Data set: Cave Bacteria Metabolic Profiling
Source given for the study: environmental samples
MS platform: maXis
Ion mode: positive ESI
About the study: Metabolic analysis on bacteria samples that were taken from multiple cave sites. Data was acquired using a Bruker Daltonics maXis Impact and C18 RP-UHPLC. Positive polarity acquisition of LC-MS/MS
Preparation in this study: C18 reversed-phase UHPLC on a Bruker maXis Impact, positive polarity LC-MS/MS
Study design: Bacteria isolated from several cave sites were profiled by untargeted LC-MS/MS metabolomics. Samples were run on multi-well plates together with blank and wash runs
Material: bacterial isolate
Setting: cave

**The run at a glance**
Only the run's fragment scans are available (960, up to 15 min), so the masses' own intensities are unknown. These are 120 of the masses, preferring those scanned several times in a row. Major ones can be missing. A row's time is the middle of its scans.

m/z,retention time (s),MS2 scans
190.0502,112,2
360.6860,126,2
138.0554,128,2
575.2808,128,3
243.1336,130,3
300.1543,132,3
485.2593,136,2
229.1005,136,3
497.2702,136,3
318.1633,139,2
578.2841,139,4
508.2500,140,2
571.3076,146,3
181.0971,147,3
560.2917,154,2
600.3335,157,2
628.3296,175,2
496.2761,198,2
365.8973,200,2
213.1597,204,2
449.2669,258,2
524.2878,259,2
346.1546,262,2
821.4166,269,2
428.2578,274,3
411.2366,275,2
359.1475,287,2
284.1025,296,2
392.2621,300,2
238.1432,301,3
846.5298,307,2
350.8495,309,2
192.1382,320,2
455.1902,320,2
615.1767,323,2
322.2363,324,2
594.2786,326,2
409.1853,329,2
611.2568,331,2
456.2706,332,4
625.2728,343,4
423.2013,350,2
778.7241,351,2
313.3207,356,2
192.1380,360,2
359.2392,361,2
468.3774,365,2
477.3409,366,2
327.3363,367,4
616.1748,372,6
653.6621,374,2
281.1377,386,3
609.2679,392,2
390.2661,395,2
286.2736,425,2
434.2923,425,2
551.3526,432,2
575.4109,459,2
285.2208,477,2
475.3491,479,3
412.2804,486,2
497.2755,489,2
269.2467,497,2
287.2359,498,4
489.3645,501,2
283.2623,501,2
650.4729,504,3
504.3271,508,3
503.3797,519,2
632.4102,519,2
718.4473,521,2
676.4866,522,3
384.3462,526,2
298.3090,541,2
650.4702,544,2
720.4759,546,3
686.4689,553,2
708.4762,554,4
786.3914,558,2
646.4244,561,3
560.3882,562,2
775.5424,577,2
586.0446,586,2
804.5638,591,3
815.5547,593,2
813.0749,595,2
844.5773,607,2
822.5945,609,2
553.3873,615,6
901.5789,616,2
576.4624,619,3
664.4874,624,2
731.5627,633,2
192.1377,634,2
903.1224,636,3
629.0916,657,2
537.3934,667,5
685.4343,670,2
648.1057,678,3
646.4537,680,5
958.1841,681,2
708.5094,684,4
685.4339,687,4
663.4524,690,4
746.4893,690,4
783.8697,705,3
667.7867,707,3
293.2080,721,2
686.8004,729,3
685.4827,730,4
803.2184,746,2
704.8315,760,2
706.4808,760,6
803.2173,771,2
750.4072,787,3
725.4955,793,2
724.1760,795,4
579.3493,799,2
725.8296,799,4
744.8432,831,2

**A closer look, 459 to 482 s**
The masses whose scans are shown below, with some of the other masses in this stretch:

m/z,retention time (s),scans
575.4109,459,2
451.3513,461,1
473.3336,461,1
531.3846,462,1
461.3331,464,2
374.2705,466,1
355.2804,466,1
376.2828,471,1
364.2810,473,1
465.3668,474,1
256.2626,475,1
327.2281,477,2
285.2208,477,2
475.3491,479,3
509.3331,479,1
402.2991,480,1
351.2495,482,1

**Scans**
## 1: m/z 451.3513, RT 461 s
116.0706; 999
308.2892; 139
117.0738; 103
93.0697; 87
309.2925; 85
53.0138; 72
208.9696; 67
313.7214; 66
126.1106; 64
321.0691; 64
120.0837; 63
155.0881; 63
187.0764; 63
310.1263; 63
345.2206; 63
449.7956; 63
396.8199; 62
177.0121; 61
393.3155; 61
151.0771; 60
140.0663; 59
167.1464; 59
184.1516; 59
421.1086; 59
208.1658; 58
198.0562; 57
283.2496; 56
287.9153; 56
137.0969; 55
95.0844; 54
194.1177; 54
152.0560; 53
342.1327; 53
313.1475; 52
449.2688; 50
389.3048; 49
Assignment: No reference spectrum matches. No formula scored well. Small ions: 116.0706 C5H10NO2+, 53.0138 C2HN2+.

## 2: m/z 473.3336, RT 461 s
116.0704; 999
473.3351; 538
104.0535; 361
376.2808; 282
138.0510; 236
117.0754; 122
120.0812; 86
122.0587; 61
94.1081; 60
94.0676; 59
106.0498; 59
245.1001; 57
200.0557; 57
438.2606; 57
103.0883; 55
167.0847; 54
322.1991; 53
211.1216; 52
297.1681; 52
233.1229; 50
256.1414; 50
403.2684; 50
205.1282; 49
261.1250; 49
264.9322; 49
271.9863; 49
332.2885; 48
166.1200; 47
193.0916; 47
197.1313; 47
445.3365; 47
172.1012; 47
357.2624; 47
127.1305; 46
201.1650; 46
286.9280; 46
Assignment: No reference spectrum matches. No formula scored well. Small ions: 116.0704 C5H10NO2+, 103.0883 C4H11N2O+.

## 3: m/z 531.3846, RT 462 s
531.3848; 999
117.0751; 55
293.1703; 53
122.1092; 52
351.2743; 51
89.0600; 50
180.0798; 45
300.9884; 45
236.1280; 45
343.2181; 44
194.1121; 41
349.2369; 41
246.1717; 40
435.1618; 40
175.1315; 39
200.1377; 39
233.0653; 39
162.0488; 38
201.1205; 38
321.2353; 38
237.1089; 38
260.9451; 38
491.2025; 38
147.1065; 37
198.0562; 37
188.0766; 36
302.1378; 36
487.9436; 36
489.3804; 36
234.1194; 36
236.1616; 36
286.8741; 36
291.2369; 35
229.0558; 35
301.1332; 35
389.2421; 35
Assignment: Best ion formula, uncertain: C27H56NaO8+. Another ion of the same compound would help confirm this.

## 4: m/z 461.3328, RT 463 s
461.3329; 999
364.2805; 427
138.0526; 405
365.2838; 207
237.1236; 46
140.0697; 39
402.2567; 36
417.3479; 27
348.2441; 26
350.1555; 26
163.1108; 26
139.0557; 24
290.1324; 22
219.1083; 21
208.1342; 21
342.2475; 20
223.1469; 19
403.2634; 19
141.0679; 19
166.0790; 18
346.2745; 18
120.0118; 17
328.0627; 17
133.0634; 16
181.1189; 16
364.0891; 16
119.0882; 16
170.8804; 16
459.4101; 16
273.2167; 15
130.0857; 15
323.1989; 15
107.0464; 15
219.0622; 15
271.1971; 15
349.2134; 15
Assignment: Likely formula C25H46N2O4 ([M+Na]+, ion C25H46N2NaO4+). Class: Carboxylic acids and derivatives. This scan alone may not settle the call.
Peak formulas, by exact mass:
  m/z 461.3329 C25H46N2NaO4+ precursor
  m/z 417.3479 C24H46N2NaO2+ (loss of CO2)
  m/z 402.2567 C22H37NNaO4+ (loss of C3H9N)
  m/z 219.1083 C10H16N2NaO2+
  m/z 208.1342 C12H18NO2+
  m/z 138.0526 C5H9NNaO2+
Chance of each structure for C25H46N2O4 [M+Na]+:
  CCCCCCCCCCCCCCC(=O)NC(C(=O)N1CCCC1C(=O)O)C(C)C (in silico) (0.05)
  other (0.95)

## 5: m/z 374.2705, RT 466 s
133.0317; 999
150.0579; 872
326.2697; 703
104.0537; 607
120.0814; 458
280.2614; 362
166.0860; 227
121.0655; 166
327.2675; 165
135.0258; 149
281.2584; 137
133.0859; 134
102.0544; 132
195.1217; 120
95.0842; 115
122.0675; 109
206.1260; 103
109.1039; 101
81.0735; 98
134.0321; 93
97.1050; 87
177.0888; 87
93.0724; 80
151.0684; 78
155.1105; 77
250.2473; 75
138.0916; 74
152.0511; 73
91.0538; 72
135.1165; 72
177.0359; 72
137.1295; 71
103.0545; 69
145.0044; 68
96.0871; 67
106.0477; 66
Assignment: Likely formula C20H39NO3S ([M+H]+, ion C20H40NO3S+). Class: Carboxylic acids and derivatives.
Peak formulas, by exact mass:
  m/z 326.2697 C19H36NO3+ (loss of CH4S)
  m/z 280.2614 C18H34NO+ (loss of C2H6O2S)
  m/z 195.1217 C12H19S+
  m/z 177.0888 C11H13O2+
  m/z 166.0860 C9H12NO2+
  m/z 150.0579 C5H12NO2S+
  m/z 138.0916 C8H12NO+
  m/z 135.1165 C10H15+
  m/z 135.0258 C8H7S+
  m/z 133.0317 C5H9O2S+
  m/z 121.0655 C8H9O+
  m/z 120.0814 C8H10N+
  m/z 104.0537 C4H10NS+
  m/z 103.0545 C8H7+
  m/z 102.0544 C4H8NO2+
  m/z 95.0842 C7H11+
  m/z 91.0538 C7H7+

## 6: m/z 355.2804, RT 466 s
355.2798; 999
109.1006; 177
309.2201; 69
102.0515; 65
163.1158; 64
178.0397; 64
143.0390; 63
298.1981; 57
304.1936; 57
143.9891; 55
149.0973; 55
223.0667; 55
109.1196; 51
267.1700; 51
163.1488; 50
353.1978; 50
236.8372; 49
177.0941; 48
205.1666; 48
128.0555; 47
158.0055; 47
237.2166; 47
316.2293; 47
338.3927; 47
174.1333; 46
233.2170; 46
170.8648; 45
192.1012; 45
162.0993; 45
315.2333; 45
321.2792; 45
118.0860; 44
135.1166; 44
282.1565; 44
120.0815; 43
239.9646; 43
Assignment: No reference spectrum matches. No formula scored well. Small ions: 163.1488 C12H19+, 118.0860 C5H12NO2+.

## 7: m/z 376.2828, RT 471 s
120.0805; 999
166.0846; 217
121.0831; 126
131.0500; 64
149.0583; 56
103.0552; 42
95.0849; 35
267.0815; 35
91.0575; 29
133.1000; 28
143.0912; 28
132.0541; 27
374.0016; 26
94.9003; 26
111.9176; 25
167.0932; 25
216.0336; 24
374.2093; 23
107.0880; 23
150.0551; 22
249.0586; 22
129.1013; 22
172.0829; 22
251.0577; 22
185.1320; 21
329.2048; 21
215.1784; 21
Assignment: Likely formula C23H37NO3 ([M+H]+, ion C23H38NO3+). Class: Carboxylic acids and derivatives.
Peak formulas, by exact mass:
  m/z 166.0846 C9H12NO2+
  m/z 149.0583 C9H9O2+
  m/z 131.0500 C9H7O+
  m/z 120.0805 C8H10N+
  m/z 103.0552 C8H7+
Chance of each structure for C23H37NO3 [M+H]+:
  N-Tetradecanoylphenylalanine, CCCCCCCCCCCCCC(=O)NC(Cc1ccccc1)C(=O)O (0.32)
  other (0.68)

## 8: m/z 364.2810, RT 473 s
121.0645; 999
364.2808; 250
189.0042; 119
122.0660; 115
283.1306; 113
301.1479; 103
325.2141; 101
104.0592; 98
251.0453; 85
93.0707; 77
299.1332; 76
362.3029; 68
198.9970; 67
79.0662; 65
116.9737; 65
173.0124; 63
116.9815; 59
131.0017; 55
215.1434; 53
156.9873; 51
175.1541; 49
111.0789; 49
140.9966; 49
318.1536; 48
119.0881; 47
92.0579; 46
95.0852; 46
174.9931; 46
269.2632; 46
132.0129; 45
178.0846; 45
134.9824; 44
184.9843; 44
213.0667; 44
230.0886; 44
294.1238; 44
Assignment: Best ion formula, uncertain: C20H39NNaO3+. Another ion of the same compound would help confirm this.
Peak formulas, by exact mass:
  m/z 364.2808 C20H39NNaO3+ precursor
  m/z 121.0645 C8H9O+
  m/z 95.0852 C7H11+
  m/z 93.0707 C7H9+

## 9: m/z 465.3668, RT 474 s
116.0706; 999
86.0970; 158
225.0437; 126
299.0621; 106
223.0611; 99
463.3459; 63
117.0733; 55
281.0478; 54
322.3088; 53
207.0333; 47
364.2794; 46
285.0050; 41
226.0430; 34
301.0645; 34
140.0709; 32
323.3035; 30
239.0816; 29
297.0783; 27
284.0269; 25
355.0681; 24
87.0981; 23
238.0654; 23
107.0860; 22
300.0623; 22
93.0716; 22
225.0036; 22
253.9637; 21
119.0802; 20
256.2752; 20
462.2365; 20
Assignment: Likely formula C27H48N2O4 ([M+H]+, ion C27H49N2O4+). Another ion of the same compound would help confirm this.
Peak formulas, by exact mass:
  m/z 322.3088 C21H40NO+ (loss of C6H9NO3)
  m/z 116.0706 C5H10NO2+
  m/z 86.0970 C5H12N+

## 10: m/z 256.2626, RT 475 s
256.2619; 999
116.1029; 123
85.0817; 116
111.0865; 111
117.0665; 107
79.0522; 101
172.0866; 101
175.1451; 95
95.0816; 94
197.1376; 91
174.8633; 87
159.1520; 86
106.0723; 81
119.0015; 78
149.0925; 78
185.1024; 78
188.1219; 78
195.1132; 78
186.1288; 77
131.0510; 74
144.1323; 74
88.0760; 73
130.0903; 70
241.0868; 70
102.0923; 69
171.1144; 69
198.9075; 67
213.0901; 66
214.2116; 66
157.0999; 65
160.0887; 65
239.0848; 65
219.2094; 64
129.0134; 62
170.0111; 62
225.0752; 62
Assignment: Best ion formula, uncertain: C16H34NO+. This scan alone may not settle the call.

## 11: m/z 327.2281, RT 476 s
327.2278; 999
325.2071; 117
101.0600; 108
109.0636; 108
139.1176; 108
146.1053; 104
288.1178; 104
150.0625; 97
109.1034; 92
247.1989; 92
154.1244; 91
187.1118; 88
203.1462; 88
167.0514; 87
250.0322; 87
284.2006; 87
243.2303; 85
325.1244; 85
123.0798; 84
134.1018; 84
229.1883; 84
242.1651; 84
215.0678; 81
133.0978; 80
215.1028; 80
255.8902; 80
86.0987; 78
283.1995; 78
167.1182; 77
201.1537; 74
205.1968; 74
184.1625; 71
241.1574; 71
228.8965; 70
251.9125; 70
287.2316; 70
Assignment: The ion is C20H32NaO2+. Another ion of the same compound would help confirm this.

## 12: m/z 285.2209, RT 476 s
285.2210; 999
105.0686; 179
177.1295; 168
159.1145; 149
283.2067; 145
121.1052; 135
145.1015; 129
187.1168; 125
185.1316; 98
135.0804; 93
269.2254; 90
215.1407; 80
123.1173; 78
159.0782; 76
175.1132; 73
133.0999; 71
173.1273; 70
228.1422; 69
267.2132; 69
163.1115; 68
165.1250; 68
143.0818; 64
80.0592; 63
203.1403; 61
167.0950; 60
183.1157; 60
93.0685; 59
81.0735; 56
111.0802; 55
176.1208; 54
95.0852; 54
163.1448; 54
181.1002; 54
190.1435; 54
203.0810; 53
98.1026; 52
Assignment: Best ion formula, uncertain: C20H29O+.

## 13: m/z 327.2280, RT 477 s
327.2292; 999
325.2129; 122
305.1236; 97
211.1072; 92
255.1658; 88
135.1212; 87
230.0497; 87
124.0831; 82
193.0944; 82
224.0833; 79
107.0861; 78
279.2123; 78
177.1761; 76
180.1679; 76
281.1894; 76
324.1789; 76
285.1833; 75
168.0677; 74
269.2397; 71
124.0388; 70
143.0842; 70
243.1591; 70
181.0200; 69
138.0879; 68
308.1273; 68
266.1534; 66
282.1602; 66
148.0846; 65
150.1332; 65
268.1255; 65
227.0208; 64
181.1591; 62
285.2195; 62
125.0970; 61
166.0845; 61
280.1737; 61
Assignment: The ion is C20H32NaO2+. Another ion of the same compound would help confirm this.

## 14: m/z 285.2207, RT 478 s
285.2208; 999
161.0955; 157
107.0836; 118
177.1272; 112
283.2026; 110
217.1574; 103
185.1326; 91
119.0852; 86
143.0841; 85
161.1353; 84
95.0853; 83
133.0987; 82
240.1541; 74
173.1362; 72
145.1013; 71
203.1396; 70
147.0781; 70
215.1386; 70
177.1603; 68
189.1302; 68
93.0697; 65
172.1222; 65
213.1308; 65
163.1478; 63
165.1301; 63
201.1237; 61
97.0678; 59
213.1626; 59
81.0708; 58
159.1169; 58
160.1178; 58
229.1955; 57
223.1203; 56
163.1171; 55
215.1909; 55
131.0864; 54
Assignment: Best ion formula, uncertain: C20H29O+.
Peak formulas, by exact mass:
  m/z 285.2208 C20H29O+ precursor
  m/z 229.1955 C17H25+ (loss of C3H4O)
  m/z 217.1574 C15H21O+ (loss of C5H8)
  m/z 213.1626 C16H21+ (loss of C4H8O)
  m/z 185.1326 C14H17+ (loss of C6H12O)
  m/z 177.1272 C12H17O+ (loss of C8H12)
  m/z 163.1478 C12H19+ (loss of C8H10O)
  m/z 161.0955 C11H13O+ (loss of C9H16)
  m/z 159.1169 C12H15+ (loss of C8H14O)
  m/z 145.1013 C11H13+ (loss of C9H16O)
  m/z 143.0841 C11H11+ (loss of C9H18O)
  m/z 131.0864 C10H11+ (loss of C10H18O)
  m/z 119.0852 C9H11+ (loss of C11H18O)
  m/z 107.0836 C8H11+ (loss of C12H18O)
  m/z 95.0853 C7H11+ (loss of C13H18O)
  m/z 93.0697 C7H9+ (loss of C13H20O)
  m/z 81.0708 C6H9+

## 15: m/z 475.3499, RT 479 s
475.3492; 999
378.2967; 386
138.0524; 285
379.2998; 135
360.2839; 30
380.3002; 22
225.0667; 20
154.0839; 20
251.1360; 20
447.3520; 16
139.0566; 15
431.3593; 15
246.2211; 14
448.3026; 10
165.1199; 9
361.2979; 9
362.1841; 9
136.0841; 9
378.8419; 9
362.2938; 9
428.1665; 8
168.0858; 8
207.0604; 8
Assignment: Best ion formula, uncertain: C28H47N2O4+. Another ion of the same compound would help confirm this.
Peak formulas, by exact mass:
  m/z 475.3492 C28H47N2O4+ precursor
  m/z 378.2967 C23H40NO3+ (loss of C5H7NO)
  m/z 251.1360 C13H19N2O3+

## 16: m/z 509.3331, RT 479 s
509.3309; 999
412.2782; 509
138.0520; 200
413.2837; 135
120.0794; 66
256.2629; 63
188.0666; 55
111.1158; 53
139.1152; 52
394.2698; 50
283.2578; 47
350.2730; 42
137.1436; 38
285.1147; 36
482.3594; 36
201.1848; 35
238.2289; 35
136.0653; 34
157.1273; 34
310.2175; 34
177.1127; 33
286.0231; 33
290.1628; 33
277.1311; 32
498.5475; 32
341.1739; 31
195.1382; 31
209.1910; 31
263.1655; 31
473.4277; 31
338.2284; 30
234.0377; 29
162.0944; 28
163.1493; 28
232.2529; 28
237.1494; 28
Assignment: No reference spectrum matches. No formula scored well. Small ions: 163.1493 C12H19+, 111.1158 C8H15+.

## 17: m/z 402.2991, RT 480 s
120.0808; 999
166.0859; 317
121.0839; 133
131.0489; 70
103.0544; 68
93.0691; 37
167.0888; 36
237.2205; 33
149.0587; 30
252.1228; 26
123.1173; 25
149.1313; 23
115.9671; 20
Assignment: Tentatively the lipid FA 16:1 amide of phenylalanine (C25H39NO3, [M+H]+).
Peak formulas, by exact mass:
  m/z 166.0859 C9H12NO2+
  m/z 131.0489 C9H7O+
  m/z 120.0808 C8H10N+
  m/z 103.0544 C8H7+

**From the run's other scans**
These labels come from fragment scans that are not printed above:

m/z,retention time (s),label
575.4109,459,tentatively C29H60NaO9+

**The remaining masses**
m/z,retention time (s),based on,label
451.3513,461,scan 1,unlabelled
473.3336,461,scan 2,unlabelled
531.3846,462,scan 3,tentatively C27H56NaO8+
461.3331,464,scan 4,probably C25H46N2O4 [M+Na]+
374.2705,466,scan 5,probably C20H39NO3S [M+H]+
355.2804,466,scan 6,unlabelled
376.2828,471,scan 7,probably C23H37NO3 [M+H]+
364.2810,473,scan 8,tentatively C20H39NNaO3+
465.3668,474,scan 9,probably C27H48N2O4 [M+H]+
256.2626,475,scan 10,tentatively C16H34NO+
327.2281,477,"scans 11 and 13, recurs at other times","probably C20H32NaO2+ (perhaps background, or a peak's tail)"
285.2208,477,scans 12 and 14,tentatively C20H29O+
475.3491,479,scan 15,tentatively C28H47N2O4+
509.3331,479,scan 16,unlabelled
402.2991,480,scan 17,"tentatively FA 16:1 amide of phenylalanine, C25H39NO3 [M+H]+"
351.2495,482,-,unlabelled